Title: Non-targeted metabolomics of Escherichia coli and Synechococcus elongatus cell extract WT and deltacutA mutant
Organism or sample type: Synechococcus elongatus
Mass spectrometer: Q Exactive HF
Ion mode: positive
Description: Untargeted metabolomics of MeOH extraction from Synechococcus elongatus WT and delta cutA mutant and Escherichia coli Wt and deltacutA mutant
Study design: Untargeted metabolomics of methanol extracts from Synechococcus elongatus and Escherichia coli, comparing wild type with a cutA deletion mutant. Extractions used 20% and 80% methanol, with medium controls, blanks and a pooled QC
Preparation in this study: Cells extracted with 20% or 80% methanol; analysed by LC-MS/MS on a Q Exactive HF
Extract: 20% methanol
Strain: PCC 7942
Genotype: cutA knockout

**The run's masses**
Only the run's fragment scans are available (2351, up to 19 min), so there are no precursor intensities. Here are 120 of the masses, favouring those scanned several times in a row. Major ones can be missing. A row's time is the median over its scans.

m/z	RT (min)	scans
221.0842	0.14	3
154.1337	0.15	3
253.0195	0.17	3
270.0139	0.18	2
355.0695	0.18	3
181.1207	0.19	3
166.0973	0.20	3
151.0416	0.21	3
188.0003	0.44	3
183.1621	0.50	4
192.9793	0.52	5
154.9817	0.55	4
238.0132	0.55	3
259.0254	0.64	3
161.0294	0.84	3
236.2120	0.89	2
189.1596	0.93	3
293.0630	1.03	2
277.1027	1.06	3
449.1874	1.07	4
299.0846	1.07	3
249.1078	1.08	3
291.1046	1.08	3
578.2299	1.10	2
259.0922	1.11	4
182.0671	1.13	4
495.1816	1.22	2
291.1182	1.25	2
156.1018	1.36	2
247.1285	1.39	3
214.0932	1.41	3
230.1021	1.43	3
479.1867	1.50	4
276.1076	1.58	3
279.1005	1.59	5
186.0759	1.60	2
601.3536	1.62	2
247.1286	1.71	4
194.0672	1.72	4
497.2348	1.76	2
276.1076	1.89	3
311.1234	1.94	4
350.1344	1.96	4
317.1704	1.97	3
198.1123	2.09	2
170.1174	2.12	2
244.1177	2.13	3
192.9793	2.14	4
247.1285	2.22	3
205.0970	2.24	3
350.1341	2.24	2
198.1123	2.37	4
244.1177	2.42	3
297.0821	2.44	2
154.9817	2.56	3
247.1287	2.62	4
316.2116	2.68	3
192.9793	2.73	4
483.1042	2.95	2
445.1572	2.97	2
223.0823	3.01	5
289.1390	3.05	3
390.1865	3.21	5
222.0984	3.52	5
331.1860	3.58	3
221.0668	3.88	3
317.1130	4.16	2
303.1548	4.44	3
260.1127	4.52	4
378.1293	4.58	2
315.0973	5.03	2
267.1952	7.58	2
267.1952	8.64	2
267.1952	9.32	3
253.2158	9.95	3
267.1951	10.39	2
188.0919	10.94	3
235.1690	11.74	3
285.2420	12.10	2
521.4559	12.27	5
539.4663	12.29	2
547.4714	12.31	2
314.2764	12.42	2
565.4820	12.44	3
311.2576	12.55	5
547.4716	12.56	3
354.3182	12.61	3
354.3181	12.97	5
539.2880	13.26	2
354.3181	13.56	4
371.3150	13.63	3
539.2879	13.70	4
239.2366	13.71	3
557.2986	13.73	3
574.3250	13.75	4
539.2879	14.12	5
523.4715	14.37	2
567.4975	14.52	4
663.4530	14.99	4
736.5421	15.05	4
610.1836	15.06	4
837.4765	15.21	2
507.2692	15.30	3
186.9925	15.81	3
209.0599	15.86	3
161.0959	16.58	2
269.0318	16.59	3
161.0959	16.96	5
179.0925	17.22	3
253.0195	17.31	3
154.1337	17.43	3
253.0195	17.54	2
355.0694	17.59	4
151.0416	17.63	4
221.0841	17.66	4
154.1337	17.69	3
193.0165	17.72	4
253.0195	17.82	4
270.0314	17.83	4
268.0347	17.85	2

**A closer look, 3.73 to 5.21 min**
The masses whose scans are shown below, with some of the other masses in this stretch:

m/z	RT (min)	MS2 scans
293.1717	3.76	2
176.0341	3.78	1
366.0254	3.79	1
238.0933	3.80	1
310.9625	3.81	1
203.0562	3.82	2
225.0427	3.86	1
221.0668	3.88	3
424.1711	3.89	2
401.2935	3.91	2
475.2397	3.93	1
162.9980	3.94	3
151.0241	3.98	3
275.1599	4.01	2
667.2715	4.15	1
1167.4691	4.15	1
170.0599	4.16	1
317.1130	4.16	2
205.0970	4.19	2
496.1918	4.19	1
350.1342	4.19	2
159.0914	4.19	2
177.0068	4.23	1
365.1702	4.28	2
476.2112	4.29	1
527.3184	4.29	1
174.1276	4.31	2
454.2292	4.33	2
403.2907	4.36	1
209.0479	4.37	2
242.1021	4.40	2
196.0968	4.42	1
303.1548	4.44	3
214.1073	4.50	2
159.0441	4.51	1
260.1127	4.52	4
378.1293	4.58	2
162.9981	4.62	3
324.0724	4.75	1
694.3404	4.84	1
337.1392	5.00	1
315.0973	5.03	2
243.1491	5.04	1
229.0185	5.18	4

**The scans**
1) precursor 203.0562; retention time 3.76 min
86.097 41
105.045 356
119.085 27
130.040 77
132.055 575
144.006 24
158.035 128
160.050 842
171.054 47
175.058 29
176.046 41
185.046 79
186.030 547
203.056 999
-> The ion is C9H7N4O2+. (p = 1.00)

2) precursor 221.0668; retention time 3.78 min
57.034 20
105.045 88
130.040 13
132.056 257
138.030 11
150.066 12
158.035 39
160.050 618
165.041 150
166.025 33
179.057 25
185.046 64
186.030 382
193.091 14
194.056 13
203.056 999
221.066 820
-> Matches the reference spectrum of 6-propionylpteridine-2,4(1H,3H)-dione. Formula C9H8N4O3, ion [M+H]+, structure c1(=O)[nH]c(=O)[nH]c2ncc(C(=O)CC)nc12. Belongs to Organoheterocyclic compounds > Pteridines and derivatives.

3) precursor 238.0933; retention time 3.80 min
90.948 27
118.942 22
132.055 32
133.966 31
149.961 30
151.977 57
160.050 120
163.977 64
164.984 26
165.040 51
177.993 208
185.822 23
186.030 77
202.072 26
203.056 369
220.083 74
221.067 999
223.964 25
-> Elutes with scan 2, and the two masses fit one molecule, C9H8N4O3, as [M+H]+ there and [M+NH4]+ here. The ion is then C9H12N5O3+.

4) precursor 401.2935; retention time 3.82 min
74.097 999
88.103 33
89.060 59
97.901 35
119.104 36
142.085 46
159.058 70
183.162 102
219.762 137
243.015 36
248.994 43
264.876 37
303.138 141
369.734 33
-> Low-mass fragments fit 89.060 C4H9O2+, 74.097 C4H12N+.

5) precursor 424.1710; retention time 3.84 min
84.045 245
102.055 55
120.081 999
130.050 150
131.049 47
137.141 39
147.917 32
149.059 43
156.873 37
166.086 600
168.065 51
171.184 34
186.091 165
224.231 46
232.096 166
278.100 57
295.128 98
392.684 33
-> C19H26N3O8+; most likely C19H25N3O8 as [M+H]+. No structure assigned. (p = 1.00). Class: Carboxylic acids and derivatives.
Ranked candidates for C19H25N3O8 [M+H]+: 0.17 NC(CCC(=O)NC(CCC(=O)NC(Cc1ccccc1)C(=O)O)C(=O)O)C(=O)O (in silico); 0.03 NC(CCC(=O)NC(CCC(=O)O)C(=O)NC(Cc1ccccc1)C(=O)O)C(=O)O (in silico); 0.80 other

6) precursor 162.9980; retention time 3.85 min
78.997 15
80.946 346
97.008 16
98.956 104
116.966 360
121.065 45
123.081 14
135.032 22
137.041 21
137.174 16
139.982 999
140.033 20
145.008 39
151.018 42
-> Likely inorganic or metal-containing ion. (p = 0.80)

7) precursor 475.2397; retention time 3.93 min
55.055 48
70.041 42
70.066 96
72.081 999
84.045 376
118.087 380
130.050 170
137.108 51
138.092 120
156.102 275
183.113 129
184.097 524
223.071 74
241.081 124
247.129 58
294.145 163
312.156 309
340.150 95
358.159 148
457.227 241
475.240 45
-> C20H35N4O9+; most likely C20H34N4O9 as [M+H]+. No structure assigned. (p = 0.99). Class: Carboxylic acids and derivatives.
Ranked candidates for C20H34N4O9 [M+H]+: 0.15 CC(C)C(NC(=O)CCC(N)C(=O)NC(CCC(=O)NC(C(=O)O)C(C)C)C(=O)O)C(=O)O (in silico); 0.85 other

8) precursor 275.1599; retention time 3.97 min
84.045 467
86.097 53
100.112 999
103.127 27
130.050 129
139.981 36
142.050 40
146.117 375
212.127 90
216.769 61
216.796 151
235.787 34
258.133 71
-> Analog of gamma-Glutamylleucine (CC(C)CC(N=C(O)CCC(N)C(=O)O)C(=O)O); mass difference +14.0157, +CH2. (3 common, 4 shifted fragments) So [M+H]+ of C12H22N2O5. Probably one more CH2 (methylated form or homolog); the site is not known. Treat the relationship as a lead only.

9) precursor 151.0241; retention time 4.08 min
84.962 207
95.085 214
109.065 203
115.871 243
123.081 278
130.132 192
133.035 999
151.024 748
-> Not annotated.

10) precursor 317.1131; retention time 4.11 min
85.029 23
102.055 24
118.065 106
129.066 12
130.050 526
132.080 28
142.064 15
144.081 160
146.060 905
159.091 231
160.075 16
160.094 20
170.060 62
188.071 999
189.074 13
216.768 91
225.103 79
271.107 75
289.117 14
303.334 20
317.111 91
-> Tentatively O=C(O)CCC(NC(Cc1c[nH]c2ccccc12)C(=O)O)C(=O)O (C16H18N2O6, [M+H-H2O]+). (p = 0.54). Class: Carboxylic acids and derivatives.
Ranked candidates for C16H18N2O6 [M+H-H2O]+: 0.54 O=C(O)CCC(NC(Cc1c[nH]c2ccccc12)C(=O)O)C(=O)O; 0.09 O=C(CCC(O)C(=O)O)NC(Cc1c[nH]c2ccccc12)C(=O)O; 0.37 other

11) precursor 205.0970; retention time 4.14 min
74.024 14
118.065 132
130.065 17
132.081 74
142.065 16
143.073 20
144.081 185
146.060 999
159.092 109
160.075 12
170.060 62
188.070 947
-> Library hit: Tryptophan; C11H12N2O2; [M+H]+; NC(Cc1c[nH]c2ccccc12)C(=O)O. The spectrum does not separate it from O=C(O)CNCc1c[nH]c2ccccc12. Belongs to Organoheterocyclic compounds > Indoles and derivatives.

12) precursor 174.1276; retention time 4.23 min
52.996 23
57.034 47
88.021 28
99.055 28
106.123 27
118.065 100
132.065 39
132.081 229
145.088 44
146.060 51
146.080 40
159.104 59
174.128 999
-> [M+H]+ of C12H15N, probably 2,2,4-Trimethyl-1,2-dihydroquinoline, CC1=CC(C)(C)Nc2ccccc21. This scan alone may not settle the call. (p = 0.76).
Ranked candidates for C12H15N [M+H]+: 0.76 2,2,4-Trimethyl-1,2-dihydroquinoline, CC1=CC(C)(C)Nc2ccccc21; 0.24 other

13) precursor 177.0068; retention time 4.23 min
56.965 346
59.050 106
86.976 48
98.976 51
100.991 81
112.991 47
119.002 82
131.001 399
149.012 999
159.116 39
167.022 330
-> Reads as calcium adduct ion (CaC4H9O5+). (p = 0.97)

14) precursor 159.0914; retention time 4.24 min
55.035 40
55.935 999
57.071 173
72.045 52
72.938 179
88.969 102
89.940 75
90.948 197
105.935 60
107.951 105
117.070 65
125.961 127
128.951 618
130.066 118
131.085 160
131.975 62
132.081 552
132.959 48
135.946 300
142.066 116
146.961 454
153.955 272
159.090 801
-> Likely inorganic or metal-containing ion. (p = 0.80)

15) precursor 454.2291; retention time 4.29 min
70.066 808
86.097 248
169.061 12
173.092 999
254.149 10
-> Best ion formula, uncertain: C20H32N5O7+. (p = 0.56)

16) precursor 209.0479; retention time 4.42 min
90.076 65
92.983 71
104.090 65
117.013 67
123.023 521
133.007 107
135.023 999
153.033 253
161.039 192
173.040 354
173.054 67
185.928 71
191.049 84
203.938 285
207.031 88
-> Reads as calcium adduct ion (CaC9H13O3+). (p = 0.57)

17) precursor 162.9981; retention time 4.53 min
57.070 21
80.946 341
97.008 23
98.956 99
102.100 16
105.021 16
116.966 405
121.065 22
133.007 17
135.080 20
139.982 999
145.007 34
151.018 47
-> Likely inorganic or metal-containing ion. (p = 0.80)

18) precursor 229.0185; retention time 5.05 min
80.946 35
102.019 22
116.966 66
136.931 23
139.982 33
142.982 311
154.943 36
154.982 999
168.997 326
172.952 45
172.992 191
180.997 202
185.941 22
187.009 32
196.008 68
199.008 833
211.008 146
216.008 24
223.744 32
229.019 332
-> Mass differences fit H2O to 211.008, CH2O to 199.008, C2H4O2 to 168.997.

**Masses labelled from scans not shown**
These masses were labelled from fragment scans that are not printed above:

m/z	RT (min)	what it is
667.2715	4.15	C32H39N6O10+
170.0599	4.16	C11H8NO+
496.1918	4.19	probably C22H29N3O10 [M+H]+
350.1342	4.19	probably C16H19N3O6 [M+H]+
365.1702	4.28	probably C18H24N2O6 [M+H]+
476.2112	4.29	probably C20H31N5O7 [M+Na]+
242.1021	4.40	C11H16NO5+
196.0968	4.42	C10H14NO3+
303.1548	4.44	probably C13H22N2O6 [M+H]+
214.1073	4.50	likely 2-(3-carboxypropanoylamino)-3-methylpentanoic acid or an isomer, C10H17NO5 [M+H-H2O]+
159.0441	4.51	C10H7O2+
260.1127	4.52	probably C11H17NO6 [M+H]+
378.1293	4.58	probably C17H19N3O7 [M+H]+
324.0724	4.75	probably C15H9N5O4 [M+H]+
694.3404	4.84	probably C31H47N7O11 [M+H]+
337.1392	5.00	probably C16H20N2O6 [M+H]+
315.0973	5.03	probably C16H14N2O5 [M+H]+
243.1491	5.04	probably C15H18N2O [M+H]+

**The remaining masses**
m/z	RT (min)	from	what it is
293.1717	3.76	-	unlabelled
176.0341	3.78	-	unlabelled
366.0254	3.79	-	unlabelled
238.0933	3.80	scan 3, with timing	probably [M+NH4]+ of the molecule that gives 221.0668 (putatively 6-propionylpteridine-2,4(1H,3H)-dione)
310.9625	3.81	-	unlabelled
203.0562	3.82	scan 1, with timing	probably [M+H-H2O]+ of the molecule that gives 221.0668 (putatively 6-propionylpteridine-2,4(1H,3H)-dione)
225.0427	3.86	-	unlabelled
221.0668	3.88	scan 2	putatively 6-propionylpteridine-2,4(1H,3H)-dione, C9H8N4O3 [M+H]+
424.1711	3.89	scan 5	probably C19H25N3O8 [M+H]+
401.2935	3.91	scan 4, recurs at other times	unlabelled (perhaps background, or a peak's tail)
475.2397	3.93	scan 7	probably C20H34N4O9 [M+H]+
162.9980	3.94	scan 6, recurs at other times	probably an inorganic or metal-containing ion (perhaps background, or a peak's tail)
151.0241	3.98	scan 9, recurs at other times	unlabelled (perhaps background, or a peak's tail)
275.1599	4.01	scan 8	probably C12H22N2O5 [M+H]+
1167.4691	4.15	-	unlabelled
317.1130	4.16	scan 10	tentatively O=C(O)CCC(NC(Cc1c[nH]c2ccccc12)C(=O)O)C(=O)O, C16H18N2O6 [M+H-H2O]+
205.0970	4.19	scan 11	putatively Tryptophan or an isomer, C11H12N2O2 [M+H]+
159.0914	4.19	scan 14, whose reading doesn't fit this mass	unlabelled
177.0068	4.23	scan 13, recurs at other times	probably a calcium adduct ion (perhaps background, or a peak's tail)
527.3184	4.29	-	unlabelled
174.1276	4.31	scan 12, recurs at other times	likely 2,2,4-Trimethyl-1,2-dihydroquinoline, C12H15N [M+H]+, usually a lab contaminant (perhaps background, or a peak's tail)
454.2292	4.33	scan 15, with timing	probably [M+H]+ of the molecule that gives 476.2112 (C20H31N5O7)
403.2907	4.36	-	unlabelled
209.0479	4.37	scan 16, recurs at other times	probably a calcium adduct ion (perhaps background, or a peak's tail)
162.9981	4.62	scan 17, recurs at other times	probably an inorganic or metal-containing ion (perhaps background, or a peak's tail)
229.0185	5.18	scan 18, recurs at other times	unlabelled (perhaps background, or a peak's tail)

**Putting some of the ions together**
- At 3.88 min, 3 masses probably come from one molecule, putatively 6-propionylpteridine-2,4(1H,3H)-dione (C9H8N4O3): 221.0668 [M+H]+, 238.0933 [M+NH4]+ and 203.0562 [M+H-H2O]+.
- At 4.29 min, 2 masses probably come from one molecule, C20H31N5O7: 476.2112 [M+Na]+ and 454.2292 [M+H]+.